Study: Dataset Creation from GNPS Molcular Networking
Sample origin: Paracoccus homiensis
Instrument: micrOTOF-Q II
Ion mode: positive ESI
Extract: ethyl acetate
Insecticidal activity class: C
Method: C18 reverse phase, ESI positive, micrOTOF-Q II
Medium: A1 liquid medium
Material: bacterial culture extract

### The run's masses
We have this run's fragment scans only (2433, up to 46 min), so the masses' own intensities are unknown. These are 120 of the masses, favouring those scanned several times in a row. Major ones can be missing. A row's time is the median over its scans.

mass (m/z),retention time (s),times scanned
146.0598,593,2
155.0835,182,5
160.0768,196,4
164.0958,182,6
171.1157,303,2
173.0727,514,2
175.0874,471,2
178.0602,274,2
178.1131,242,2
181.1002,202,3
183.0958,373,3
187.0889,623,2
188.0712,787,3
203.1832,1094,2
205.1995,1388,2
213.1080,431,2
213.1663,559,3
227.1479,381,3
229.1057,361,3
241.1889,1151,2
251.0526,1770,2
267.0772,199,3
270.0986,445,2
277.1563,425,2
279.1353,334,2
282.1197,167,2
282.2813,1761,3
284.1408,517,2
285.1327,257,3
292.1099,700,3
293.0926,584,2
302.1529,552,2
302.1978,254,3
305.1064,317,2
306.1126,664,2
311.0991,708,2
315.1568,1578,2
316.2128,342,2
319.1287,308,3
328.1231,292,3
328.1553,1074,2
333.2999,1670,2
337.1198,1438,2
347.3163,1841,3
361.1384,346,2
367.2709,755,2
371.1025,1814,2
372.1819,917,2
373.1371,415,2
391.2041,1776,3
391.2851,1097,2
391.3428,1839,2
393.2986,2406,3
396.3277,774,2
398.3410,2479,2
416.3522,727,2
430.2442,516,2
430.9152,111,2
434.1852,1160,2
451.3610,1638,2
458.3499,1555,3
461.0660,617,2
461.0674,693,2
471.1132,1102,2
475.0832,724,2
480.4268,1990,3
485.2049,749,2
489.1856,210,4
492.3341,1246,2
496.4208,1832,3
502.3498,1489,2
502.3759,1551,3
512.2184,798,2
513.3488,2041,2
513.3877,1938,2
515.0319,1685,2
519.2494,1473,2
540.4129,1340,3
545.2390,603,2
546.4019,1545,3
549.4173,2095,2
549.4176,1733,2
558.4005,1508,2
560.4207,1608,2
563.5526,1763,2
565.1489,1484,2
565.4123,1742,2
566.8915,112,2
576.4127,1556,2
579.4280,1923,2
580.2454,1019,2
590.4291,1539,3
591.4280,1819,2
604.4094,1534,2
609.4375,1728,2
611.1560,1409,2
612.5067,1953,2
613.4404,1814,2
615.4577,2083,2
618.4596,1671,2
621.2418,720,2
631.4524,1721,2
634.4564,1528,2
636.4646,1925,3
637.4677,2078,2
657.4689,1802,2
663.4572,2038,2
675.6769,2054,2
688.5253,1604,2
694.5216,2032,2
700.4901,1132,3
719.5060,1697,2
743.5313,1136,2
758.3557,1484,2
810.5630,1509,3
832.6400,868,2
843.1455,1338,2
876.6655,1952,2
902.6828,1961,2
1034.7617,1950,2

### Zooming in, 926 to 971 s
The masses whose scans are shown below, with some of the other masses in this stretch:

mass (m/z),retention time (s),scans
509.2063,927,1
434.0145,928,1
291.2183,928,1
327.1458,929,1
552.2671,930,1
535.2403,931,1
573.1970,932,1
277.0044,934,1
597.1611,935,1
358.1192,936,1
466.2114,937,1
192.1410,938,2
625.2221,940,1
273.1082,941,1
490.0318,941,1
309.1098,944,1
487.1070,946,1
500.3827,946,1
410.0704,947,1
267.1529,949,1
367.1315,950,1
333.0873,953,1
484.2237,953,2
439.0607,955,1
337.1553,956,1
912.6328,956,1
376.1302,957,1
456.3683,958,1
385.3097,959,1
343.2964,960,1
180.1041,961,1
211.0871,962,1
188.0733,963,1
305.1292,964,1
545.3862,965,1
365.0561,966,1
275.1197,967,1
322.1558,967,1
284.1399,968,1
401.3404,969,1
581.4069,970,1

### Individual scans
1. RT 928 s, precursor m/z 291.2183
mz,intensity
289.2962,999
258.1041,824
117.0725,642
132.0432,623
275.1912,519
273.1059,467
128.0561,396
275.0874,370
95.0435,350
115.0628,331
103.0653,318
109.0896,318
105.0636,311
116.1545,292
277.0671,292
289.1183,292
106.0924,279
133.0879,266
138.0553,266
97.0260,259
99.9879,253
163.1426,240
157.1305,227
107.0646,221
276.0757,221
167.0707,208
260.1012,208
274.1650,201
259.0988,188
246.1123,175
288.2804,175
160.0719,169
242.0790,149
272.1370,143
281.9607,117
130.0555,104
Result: Formula: undetermined. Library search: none.

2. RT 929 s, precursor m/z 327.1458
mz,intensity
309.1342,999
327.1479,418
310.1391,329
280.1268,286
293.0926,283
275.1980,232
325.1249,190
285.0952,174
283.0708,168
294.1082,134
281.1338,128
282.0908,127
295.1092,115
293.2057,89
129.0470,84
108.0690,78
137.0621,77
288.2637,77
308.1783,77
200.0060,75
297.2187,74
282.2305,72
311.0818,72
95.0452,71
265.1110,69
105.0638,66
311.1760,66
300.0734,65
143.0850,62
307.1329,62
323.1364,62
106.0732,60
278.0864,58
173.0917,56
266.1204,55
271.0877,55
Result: Precursor loses H2O to 309.1342, C3H6 to 285.0952. By mass alone: 143.0850 C11H11+. Formula: undetermined. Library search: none.

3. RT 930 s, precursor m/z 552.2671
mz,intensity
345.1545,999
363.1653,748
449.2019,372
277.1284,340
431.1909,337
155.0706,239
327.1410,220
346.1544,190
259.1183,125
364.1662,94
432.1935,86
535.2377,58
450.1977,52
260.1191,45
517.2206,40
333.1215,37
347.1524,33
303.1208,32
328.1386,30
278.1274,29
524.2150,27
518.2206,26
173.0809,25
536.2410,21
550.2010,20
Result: Formula: undetermined. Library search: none.

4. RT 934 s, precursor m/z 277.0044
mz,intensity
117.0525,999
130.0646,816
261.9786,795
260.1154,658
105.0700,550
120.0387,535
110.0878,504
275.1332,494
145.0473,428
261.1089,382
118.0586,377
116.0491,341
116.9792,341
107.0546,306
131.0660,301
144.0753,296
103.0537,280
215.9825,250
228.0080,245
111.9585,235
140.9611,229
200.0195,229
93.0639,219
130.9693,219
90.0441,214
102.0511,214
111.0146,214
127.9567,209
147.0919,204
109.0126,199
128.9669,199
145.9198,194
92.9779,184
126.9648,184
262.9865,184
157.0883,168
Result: Formula: undetermined. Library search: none.

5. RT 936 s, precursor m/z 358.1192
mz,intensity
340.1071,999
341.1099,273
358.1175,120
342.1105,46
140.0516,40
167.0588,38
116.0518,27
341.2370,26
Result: Precursor loses H2O to 340.1071. Tentative formulas, best first: C16H19F3N3OS+, score 0.30. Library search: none.

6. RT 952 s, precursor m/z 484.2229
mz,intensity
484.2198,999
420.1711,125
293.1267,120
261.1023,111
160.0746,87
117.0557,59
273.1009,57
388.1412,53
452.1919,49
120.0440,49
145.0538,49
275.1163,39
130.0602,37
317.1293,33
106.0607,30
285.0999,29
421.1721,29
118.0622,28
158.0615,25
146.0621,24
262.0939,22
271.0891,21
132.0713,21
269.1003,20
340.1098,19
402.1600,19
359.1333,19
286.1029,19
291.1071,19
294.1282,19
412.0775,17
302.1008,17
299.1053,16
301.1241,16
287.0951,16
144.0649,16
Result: Precursor loses CH4O to 452.1919. By mass alone: 144.0649 C6H10NO3+. Formula: undetermined. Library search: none.

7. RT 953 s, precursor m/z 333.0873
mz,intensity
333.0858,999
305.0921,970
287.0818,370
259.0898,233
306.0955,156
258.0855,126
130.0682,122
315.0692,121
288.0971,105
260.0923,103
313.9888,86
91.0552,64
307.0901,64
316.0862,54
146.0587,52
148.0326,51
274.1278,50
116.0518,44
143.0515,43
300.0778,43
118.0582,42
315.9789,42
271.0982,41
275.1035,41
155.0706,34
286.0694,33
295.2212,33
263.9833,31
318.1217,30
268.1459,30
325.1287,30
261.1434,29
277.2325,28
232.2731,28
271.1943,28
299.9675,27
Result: Ion formula probably C19H13N2O4+.
Ranked candidates for C19H12N2O4 [M+H]+: O=C(O)C1=C2C(O)=Nc3cccc(c32)C2(C1)C(O)=Nc1ccccc12: 0.10 | something else: 0.90
Assigned peaks: m/z 333.0858 C19H13N2O4+ precursor | m/z 305.0921 C18H13N2O3+ (CO lost) | m/z 287.0818 C18H11N2O2+ (CH2O2 lost) | m/z 146.0587 C9H8NO+

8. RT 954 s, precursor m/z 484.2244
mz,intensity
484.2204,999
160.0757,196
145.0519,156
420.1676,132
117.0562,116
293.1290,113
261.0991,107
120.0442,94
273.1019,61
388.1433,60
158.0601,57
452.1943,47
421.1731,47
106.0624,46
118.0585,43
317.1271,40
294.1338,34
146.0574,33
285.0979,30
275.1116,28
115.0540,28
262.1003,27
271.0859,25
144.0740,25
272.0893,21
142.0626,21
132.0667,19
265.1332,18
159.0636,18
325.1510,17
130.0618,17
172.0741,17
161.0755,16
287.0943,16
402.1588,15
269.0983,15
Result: Ion formula probably C29H30N3O4+.
Assigned peaks: m/z 484.2204 C29H30N3O4+ precursor | m/z 452.1943 C28H26N3O3+ (CH4O lost) | m/z 420.1676 C27H22N3O2+ | m/z 402.1588 C27H20N3O+ | m/z 388.1433 C26H18N3O+ | m/z 325.1510 C19H21N2O3+ | m/z 317.1271 C20H17N2O2+ | m/z 293.1290 C18H17N2O2+ | m/z 285.0979 C16H15NO4+• | m/z 273.1019 C18H13N2O+ | m/z 272.0893 C15H14NO4+ | m/z 271.0859 C18H11N2O+ | m/z 265.1332 C17H17N2O+ | m/z 261.0991 C14H15NO4+• | m/z 172.0741 C11H10NO+ | m/z 160.0757 C10H10NO+ | m/z 158.0601 C10H8NO+ | m/z 145.0519 C9H7NO+• | m/z 120.0442 C7H6NO+ | m/z 117.0562 C8H7N+• | m/z 115.0540 C9H7+

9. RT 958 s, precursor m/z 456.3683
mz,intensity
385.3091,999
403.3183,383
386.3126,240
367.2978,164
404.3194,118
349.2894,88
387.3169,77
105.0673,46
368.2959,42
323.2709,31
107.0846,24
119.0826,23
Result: Ion C26H50NO5+, likely [M+NH4]+ of C26H46O5; structure open. Likely class: Steroids and steroid derivatives.
Ranked candidates for C26H46O5 [M+NH4]+: CC(O)C(O)CCC(C)C1CCC2C3C(O)CC4CC(O)CCC4(C)C3CC(O)C12C: 0.25 | CC(CCC(O)CCO)C1CCC2C3C(O)CC4CC(O)CCC4(C)C3CC(O)C12C: 0.22 | CC(CC(O)CCCO)C1CCC2C3C(O)CC4CC(O)CCC4(C)C3CC(O)C12C: 0.03 | something else: 0.50
Assigned peaks: m/z 403.3183 C26H43O3+ (2 H2O + NH3 lost) | m/z 385.3091 C26H41O2+ | m/z 367.2978 C26H39O+

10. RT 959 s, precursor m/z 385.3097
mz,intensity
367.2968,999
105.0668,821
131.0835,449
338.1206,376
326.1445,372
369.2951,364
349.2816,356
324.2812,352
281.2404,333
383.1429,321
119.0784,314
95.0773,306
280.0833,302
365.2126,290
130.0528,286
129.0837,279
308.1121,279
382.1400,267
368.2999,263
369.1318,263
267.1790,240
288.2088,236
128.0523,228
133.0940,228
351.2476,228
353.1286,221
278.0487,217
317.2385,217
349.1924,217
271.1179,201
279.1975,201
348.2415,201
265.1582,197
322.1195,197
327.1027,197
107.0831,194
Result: Precursor loses H2O to 367.2968. Formula: undetermined. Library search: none.

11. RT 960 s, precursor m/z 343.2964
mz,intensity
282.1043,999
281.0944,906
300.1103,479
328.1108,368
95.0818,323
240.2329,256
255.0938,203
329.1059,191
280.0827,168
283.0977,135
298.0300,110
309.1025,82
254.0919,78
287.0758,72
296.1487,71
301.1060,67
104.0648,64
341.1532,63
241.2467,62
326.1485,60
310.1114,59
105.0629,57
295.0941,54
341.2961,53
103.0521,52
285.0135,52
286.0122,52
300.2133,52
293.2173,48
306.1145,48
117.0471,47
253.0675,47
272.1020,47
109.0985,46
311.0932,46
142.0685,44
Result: Ion formula probably C19H39N2O3+. Some main peaks are unassigned, so the spectrum may be mixed.

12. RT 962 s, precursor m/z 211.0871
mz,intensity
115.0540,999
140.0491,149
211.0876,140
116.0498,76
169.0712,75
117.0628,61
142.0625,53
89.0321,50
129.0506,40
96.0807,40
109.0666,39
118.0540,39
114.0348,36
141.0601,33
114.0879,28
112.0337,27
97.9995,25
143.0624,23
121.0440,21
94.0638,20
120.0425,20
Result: Ion C13H11N2O+, likely [M+H]+ of C13H10N2O; structure open.
Assigned peaks: m/z 211.0876 C13H11N2O+ precursor | m/z 140.0491 C10H6N+ (C3H5NO lost) | m/z 116.0498 C8H6N+ (C5H5NO lost) | m/z 115.0540 C9H7+ (C4H4N2O lost)

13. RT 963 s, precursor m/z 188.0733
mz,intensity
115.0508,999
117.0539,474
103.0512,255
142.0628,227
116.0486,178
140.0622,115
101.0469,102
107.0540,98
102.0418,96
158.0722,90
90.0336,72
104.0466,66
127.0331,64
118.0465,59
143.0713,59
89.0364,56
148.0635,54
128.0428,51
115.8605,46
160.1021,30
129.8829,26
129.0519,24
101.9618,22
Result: Formula: undetermined. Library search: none.

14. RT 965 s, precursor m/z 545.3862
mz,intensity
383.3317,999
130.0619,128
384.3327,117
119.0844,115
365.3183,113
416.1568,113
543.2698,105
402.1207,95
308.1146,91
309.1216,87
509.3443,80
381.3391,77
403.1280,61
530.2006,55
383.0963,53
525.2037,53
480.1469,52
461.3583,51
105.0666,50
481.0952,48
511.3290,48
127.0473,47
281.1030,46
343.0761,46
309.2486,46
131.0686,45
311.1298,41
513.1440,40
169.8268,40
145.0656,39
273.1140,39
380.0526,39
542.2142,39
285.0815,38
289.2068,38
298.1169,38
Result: Ion formula probably C33H53O6+.

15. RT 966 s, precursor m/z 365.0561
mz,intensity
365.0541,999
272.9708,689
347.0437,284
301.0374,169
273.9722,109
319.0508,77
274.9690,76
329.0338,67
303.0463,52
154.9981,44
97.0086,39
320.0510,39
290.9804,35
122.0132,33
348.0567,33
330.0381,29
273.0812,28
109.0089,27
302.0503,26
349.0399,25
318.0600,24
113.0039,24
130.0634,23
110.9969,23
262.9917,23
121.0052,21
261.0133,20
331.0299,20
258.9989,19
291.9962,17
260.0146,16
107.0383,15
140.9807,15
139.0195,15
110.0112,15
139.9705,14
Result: Precursor loses H2O to 347.0437, CH2O2 + H2O to 301.0374. Formula: undetermined. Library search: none.

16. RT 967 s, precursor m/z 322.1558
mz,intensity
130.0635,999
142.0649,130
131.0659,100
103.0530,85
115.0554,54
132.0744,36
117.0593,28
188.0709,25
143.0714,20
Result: Ion C19H20N3O2+, likely [M+H]+ of C19H19N3O2; structure open. Likely class: Indoles and derivatives.
Assigned peaks: m/z 142.0649 C10H8N+ | m/z 130.0635 C9H8N+ | m/z 103.0530 C8H7+

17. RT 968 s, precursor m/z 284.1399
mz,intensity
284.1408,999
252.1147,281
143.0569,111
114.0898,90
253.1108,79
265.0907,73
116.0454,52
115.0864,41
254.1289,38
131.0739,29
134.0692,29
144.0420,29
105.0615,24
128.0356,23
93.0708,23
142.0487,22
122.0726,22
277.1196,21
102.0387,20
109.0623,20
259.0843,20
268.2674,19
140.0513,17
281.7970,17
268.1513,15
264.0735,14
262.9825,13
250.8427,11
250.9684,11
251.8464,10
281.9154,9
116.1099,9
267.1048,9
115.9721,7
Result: By mass alone: 115.0864 C5H11N2O+. Formula: undetermined. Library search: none.

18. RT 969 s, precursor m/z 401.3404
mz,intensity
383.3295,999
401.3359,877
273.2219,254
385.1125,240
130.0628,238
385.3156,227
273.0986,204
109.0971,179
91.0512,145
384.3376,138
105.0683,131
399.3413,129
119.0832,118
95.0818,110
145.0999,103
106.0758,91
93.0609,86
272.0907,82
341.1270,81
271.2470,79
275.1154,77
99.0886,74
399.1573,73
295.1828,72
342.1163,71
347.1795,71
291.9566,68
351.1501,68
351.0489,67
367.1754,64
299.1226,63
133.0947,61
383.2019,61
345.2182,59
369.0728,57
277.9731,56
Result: Tentative formulas, best first: C27H45O2+, score 0.76. If C27H45O2+: fragment formulas: 383.3295 C27H43O+, 273.2219 C19H29O+, 145.0999 C11H13+, 105.0683 C8H9+. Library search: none.

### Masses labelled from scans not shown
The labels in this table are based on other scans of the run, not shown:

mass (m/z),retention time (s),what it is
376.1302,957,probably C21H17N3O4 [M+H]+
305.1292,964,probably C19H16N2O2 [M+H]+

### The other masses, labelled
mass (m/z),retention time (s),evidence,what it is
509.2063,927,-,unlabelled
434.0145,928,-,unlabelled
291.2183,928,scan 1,unlabelled
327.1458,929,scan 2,unlabelled
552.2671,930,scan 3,unlabelled
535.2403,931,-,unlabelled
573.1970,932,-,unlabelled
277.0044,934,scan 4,unlabelled
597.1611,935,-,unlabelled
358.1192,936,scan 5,unlabelled
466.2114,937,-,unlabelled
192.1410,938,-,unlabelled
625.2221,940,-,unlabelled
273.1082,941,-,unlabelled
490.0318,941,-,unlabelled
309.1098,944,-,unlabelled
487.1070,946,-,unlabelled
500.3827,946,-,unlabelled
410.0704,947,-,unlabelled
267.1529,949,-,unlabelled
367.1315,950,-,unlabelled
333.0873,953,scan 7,tentatively C19H13N2O4+
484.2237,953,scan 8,tentatively C29H30N3O4+
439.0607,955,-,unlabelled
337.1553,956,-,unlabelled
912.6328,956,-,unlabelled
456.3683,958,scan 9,probably C26H46O5 [M+NH4]+
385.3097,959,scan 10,unlabelled
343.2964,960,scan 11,tentatively C19H39N2O3+ (the spectrum may be mixed)
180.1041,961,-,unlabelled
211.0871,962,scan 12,probably C13H10N2O [M+H]+
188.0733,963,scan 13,unlabelled
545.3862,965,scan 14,tentatively C33H53O6+
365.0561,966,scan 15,unlabelled
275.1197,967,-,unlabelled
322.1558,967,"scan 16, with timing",probably [M+NH4]+ of the molecule that gives 305.1292 (C19H16N2O2)
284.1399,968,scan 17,unlabelled
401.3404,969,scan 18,unlabelled
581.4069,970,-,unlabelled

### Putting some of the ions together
- At 964 s, 2 masses probably come from one molecule, C19H16N2O2: 305.1292 [M+H]+ and 322.1558 [M+NH4]+.